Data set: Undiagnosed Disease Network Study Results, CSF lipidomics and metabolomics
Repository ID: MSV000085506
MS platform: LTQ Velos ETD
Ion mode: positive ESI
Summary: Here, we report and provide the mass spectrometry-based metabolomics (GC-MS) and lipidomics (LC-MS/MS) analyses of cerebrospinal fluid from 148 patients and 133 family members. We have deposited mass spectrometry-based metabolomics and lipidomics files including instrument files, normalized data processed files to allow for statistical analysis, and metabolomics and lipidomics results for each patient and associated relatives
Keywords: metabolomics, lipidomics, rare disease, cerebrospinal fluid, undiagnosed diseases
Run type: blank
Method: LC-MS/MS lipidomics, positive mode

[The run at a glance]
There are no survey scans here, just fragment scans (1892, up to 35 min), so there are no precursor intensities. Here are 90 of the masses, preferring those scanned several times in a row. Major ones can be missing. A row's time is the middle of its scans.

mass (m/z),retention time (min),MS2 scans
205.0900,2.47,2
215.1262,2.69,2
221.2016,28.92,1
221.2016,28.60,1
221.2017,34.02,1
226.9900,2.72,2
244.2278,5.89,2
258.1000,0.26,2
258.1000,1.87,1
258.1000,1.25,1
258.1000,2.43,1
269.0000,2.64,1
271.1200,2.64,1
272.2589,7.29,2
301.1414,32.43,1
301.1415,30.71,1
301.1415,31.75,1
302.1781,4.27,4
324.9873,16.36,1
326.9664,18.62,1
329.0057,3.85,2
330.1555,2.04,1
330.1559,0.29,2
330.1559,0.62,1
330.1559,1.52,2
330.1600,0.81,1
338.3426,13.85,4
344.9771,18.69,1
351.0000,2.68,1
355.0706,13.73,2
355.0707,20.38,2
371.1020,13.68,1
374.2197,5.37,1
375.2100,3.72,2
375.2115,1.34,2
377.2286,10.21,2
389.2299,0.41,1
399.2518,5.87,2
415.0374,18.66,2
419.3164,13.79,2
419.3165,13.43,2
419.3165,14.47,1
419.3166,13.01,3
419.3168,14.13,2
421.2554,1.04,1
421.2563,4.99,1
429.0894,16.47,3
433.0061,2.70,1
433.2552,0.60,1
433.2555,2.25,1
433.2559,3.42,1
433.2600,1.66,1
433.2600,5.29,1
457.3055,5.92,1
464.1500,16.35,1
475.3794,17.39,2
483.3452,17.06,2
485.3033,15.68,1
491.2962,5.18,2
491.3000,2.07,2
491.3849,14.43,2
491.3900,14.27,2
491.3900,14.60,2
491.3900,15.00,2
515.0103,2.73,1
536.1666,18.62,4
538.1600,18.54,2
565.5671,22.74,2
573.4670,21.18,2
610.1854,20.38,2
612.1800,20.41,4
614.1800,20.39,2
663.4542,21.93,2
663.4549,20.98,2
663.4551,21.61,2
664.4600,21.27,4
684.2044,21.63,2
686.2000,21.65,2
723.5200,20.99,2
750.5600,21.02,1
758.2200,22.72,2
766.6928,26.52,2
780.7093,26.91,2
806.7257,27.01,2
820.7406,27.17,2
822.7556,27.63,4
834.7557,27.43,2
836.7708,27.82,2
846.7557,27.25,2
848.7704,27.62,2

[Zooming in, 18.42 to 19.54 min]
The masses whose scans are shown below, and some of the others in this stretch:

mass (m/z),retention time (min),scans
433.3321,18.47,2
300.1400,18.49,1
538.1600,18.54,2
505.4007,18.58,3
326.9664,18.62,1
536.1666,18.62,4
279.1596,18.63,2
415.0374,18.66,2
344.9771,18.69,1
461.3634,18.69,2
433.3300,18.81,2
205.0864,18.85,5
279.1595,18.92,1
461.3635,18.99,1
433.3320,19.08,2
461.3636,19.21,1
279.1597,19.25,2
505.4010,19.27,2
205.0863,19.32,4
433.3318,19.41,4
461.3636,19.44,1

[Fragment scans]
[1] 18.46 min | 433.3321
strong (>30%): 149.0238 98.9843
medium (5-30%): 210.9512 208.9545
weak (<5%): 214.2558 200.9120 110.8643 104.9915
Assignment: Ion formula probably C27H45O4+. Estimated probability 0.58.
Ranked candidates for C27H44O4 [M+H]+: 2-O-decyl 1-O-nonyl benzene-1,2-dicarboxylate, CCCCCCCCCCOC(=O)c1ccccc1C(=O)OCCCCCCCCC (16%); none of these (84%)
Peaks: m/z 149.0238 C8H5O3+

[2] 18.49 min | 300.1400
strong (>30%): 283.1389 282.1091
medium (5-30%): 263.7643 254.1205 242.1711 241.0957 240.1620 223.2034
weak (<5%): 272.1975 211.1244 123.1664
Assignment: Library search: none. Candidate ion formulas, none certain: C18H22NOS+ 0.14.

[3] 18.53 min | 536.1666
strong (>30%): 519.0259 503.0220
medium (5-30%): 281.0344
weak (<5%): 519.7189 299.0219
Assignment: Likely siloxane background ion. A better scan would help confirm this. Estimated probability 0.93.

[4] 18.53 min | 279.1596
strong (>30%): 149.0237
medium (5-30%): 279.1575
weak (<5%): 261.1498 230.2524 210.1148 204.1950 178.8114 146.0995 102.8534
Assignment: Likely formula C16H22O4 ([M+H]+, ion C16H23O4+). Estimated probability 0.96. Likely class: Benzene and substituted derivatives.
Ranked candidates for C16H22O4 [M+H]+: Diisobutyl phthalate, CC(C)COC(=O)c1ccccc1C(=O)OCC(C)C (27%); Octyl hydrogen phthalate, CCCCCCCCOC(=O)c1ccccc1C(=O)O (6%); Dibutyl phthalate, CCCCOC(=O)c1ccccc1C(=O)OCCCC (6%); none of these (61%)
Peaks: m/z 149.0237 C8H5O3+; m/z 279.1575 C16H23O4+ precursor

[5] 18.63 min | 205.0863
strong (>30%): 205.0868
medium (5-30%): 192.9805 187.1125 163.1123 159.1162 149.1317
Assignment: Ion formula probably C12H13O3+. A better scan would help confirm this.

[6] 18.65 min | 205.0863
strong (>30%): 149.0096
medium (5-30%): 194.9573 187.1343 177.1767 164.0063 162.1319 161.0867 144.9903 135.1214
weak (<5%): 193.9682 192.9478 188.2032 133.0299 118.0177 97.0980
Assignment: Ion formula probably C12H13O3+. A better scan would help confirm this. Much of the strong signal is not assigned to this ion.

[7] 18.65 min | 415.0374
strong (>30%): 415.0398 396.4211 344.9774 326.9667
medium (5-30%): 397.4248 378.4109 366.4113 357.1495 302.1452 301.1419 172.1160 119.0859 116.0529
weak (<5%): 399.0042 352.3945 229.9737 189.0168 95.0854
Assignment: Likely inorganic or metal-containing ion. A better scan would help confirm this. Estimated probability 0.75.

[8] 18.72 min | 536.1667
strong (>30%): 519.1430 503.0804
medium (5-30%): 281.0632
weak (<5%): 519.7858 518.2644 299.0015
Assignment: Likely siloxane background ion. A better scan would help confirm this. Estimated probability 0.93.

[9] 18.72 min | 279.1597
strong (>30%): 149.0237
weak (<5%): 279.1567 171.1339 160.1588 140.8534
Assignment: Likely formula C16H22O4 ([M+H]+, ion C16H23O4+). Estimated probability 0.86. Likely class: Benzene and substituted derivatives.
Ranked candidates for C16H22O4 [M+H]+: Dibutyl phthalate, CCCCOC(=O)c1ccccc1C(=O)OCCCC (30%); Diisobutyl phthalate, CC(C)COC(=O)c1ccccc1C(=O)OCC(C)C (5%); Octyl hydrogen phthalate, CCCCCCCCOC(=O)c1ccccc1C(=O)O (5%); none of these (60%)
Peaks: m/z 149.0237 C8H5O3+; m/z 279.1567 C16H23O4+ precursor

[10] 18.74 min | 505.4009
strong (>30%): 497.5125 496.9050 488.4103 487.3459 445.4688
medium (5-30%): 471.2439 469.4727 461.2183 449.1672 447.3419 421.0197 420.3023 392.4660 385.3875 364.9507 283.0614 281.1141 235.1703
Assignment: Ion formula probably C30H53N2O4+. A better scan would help confirm this. Much of the strong signal is not assigned to this ion.

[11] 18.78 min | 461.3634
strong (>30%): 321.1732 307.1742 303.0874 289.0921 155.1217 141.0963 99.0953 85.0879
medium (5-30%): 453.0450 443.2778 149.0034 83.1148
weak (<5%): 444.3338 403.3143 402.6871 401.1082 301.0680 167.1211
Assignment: Ion formula probably C29H49O4+. A better scan would help confirm this. Much of the strong signal is not assigned to this ion.

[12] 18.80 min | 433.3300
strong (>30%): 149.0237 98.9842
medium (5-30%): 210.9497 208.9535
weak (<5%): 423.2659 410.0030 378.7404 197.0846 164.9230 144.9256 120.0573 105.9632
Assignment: Ion formula probably C27H45O4+. Estimated probability 0.58.
Ranked candidates for C27H44O4 [M+H]+: 2-O-decyl 1-O-nonyl benzene-1,2-dicarboxylate, CCCCCCCCCCOC(=O)c1ccccc1C(=O)OCCCCCCCCC (16%); none of these (84%)
Peaks: m/z 149.0237 C8H5O3+

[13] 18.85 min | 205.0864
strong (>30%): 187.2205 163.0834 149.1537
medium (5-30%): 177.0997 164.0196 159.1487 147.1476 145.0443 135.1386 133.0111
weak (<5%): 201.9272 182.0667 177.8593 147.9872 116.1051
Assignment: Ion formula probably C12H13O3+. A better scan would help confirm this. Much of the strong signal is not assigned to this ion.

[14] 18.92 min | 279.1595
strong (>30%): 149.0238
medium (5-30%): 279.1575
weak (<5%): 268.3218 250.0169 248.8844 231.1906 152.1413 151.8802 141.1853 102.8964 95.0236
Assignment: Likely formula C16H22O4 ([M+H]+, ion C16H23O4+). Estimated probability 0.95. Likely class: Benzene and substituted derivatives.
Ranked candidates for C16H22O4 [M+H]+: Diisobutyl phthalate, CC(C)COC(=O)c1ccccc1C(=O)OCC(C)C (26%); Octyl hydrogen phthalate, CCCCCCCCOC(=O)c1ccccc1C(=O)O (6%); Dibutyl phthalate, CCCCOC(=O)c1ccccc1C(=O)OCCCC (6%); none of these (62%)
Peaks: m/z 149.0238 C8H5O3+; m/z 279.1575 C16H23O4+ precursor

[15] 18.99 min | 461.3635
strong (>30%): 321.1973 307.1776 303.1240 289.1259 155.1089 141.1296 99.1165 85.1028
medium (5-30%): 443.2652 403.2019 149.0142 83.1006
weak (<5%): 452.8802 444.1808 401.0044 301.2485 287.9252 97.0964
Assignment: Ion formula probably C29H49O4+. A better scan would help confirm this. Much of the strong signal is not assigned to this ion.

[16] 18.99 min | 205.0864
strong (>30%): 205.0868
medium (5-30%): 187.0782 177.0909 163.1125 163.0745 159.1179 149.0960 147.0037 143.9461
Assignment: Ion formula probably C12H13O3+. A better scan would help confirm this.

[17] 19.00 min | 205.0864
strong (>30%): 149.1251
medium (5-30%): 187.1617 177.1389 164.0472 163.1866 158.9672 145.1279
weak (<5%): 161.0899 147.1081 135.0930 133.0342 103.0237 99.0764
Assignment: Ion formula probably C12H13O3+. A better scan would help confirm this. Much of the strong signal is not assigned to this ion.

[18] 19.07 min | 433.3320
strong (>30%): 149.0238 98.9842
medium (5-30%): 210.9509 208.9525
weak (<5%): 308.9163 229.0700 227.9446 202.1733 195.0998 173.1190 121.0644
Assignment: Ion formula probably C27H45O4+. Estimated probability 0.58.
Ranked candidates for C27H44O4 [M+H]+: 2-O-decyl 1-O-nonyl benzene-1,2-dicarboxylate, CCCCCCCCCCOC(=O)c1ccccc1C(=O)OCCCCCCCCC (16%); none of these (84%)
Peaks: m/z 149.0238 C8H5O3+

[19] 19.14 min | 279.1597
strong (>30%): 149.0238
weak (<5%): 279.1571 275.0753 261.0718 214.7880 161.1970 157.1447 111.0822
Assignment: Likely formula C16H22O4 ([M+H]+, ion C16H23O4+). Estimated probability 0.95. Likely class: Benzene and substituted derivatives.
Ranked candidates for C16H22O4 [M+H]+: Diisobutyl phthalate, CC(C)COC(=O)c1ccccc1C(=O)OCC(C)C (26%); Octyl hydrogen phthalate, CCCCCCCCOC(=O)c1ccccc1C(=O)O (6%); Dibutyl phthalate, CCCCOC(=O)c1ccccc1C(=O)OCCCC (6%); none of these (62%)
Peaks: m/z 149.0238 C8H5O3+; m/z 279.1571 C16H23O4+ precursor

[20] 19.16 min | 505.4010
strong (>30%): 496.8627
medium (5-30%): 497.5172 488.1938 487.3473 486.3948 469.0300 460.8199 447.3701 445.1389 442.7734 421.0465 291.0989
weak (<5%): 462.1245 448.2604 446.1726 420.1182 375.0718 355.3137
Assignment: Ion formula probably C30H53N2O4+. A better scan would help confirm this. Much of the strong signal is not assigned to this ion.

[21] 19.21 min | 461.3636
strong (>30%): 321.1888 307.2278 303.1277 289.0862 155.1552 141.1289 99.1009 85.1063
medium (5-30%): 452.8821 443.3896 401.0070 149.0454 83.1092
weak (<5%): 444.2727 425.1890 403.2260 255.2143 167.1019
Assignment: The ion is C29H49O4+. A better scan would help confirm this. Much of the strong signal is not assigned to this ion.

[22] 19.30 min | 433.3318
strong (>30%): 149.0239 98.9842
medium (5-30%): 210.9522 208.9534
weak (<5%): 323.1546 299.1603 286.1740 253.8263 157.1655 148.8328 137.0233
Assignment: Ion formula probably C27H45O4+. Estimated probability 0.58.
Ranked candidates for C27H44O4 [M+H]+: 2-O-decyl 1-O-nonyl benzene-1,2-dicarboxylate, CCCCCCCCCCOC(=O)c1ccccc1C(=O)OCCCCCCCCC (16%); none of these (84%)
Peaks: m/z 149.0239 C8H5O3+

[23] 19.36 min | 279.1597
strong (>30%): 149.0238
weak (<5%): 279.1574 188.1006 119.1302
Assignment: Likely formula C16H22O4 ([M+H]+, ion C16H23O4+). Estimated probability 0.87. Likely class: Benzene and substituted derivatives.
Peaks: m/z 149.0238 C8H5O3+; m/z 279.1574 C16H23O4+ precursor

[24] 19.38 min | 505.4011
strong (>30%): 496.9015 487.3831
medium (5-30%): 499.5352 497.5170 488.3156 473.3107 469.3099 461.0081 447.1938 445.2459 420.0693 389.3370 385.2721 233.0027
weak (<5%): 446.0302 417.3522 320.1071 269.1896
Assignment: Ion formula probably C30H53N2O4+. A better scan would help confirm this.

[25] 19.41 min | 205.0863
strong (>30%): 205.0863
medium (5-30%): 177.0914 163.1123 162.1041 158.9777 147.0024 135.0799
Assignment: Ion formula probably C12H13O3+. A better scan would help confirm this.

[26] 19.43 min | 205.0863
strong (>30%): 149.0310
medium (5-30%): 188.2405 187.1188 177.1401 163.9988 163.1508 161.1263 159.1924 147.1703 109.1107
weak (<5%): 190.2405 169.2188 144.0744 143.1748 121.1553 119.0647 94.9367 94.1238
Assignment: Ion formula probably C12H13O3+. A better scan would help confirm this. Much of the strong signal is not assigned to this ion.

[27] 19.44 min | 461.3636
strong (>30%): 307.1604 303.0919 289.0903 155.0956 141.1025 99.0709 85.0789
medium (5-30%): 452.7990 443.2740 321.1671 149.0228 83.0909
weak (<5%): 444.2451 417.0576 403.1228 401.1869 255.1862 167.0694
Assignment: The ion is C29H49O4+. A better scan would help confirm this. Much of the strong signal is not assigned to this ion.

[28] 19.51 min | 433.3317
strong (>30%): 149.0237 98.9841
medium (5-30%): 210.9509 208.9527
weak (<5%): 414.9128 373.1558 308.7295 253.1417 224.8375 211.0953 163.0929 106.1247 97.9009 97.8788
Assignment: Ion formula probably C27H45O4+. Estimated probability 0.58.
Ranked candidates for C27H44O4 [M+H]+: 2-O-decyl 1-O-nonyl benzene-1,2-dicarboxylate, CCCCCCCCCCOC(=O)c1ccccc1C(=O)OCCCCCCCCC (16%); none of these (84%)
Peaks: m/z 149.0237 C8H5O3+

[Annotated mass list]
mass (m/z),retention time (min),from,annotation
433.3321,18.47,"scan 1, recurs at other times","tentatively C27H45O4+ (perhaps background, or a peak's tail)"
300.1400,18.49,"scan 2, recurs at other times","unknown (perhaps background, or a peak's tail)"
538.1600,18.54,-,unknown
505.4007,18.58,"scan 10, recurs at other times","tentatively C30H53N2O4+ (the spectrum may be mixed) (perhaps background, or a peak's tail)"
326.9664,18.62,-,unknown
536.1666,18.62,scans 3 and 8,probably a siloxane background ion
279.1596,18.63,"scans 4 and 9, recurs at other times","probably C16H22O4 [M+H]+ (perhaps background, or a peak's tail)"
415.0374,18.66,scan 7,probably an inorganic or metal-containing ion
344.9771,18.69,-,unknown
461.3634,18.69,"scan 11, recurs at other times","tentatively C29H49O4+ (the spectrum may be mixed) (perhaps background, or a peak's tail)"
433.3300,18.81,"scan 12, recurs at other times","tentatively C27H45O4+ (perhaps background, or a peak's tail)"
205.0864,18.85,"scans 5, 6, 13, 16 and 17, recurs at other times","tentatively C12H13O3+ (perhaps background, or a peak's tail)"
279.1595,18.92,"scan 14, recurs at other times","probably C16H22O4 [M+H]+ (perhaps background, or a peak's tail)"
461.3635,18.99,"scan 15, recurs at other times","tentatively C29H49O4+ (the spectrum may be mixed) (perhaps background, or a peak's tail)"
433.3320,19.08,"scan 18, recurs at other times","tentatively C27H45O4+ (perhaps background, or a peak's tail)"
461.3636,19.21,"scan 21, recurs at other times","probably C29H49O4+ (the spectrum may be mixed) (perhaps background, or a peak's tail)"
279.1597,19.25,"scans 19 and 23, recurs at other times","probably C16H22O4 [M+H]+ (perhaps background, or a peak's tail)"
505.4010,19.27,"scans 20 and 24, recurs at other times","tentatively C30H53N2O4+ (the spectrum may be mixed) (perhaps background, or a peak's tail)"
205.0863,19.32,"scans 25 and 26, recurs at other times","tentatively C12H13O3+ (perhaps background, or a peak's tail)"
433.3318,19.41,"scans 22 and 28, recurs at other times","tentatively C27H45O4+ (perhaps background, or a peak's tail)"
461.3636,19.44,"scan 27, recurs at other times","probably C29H49O4+ (the spectrum may be mixed) (perhaps background, or a peak's tail)"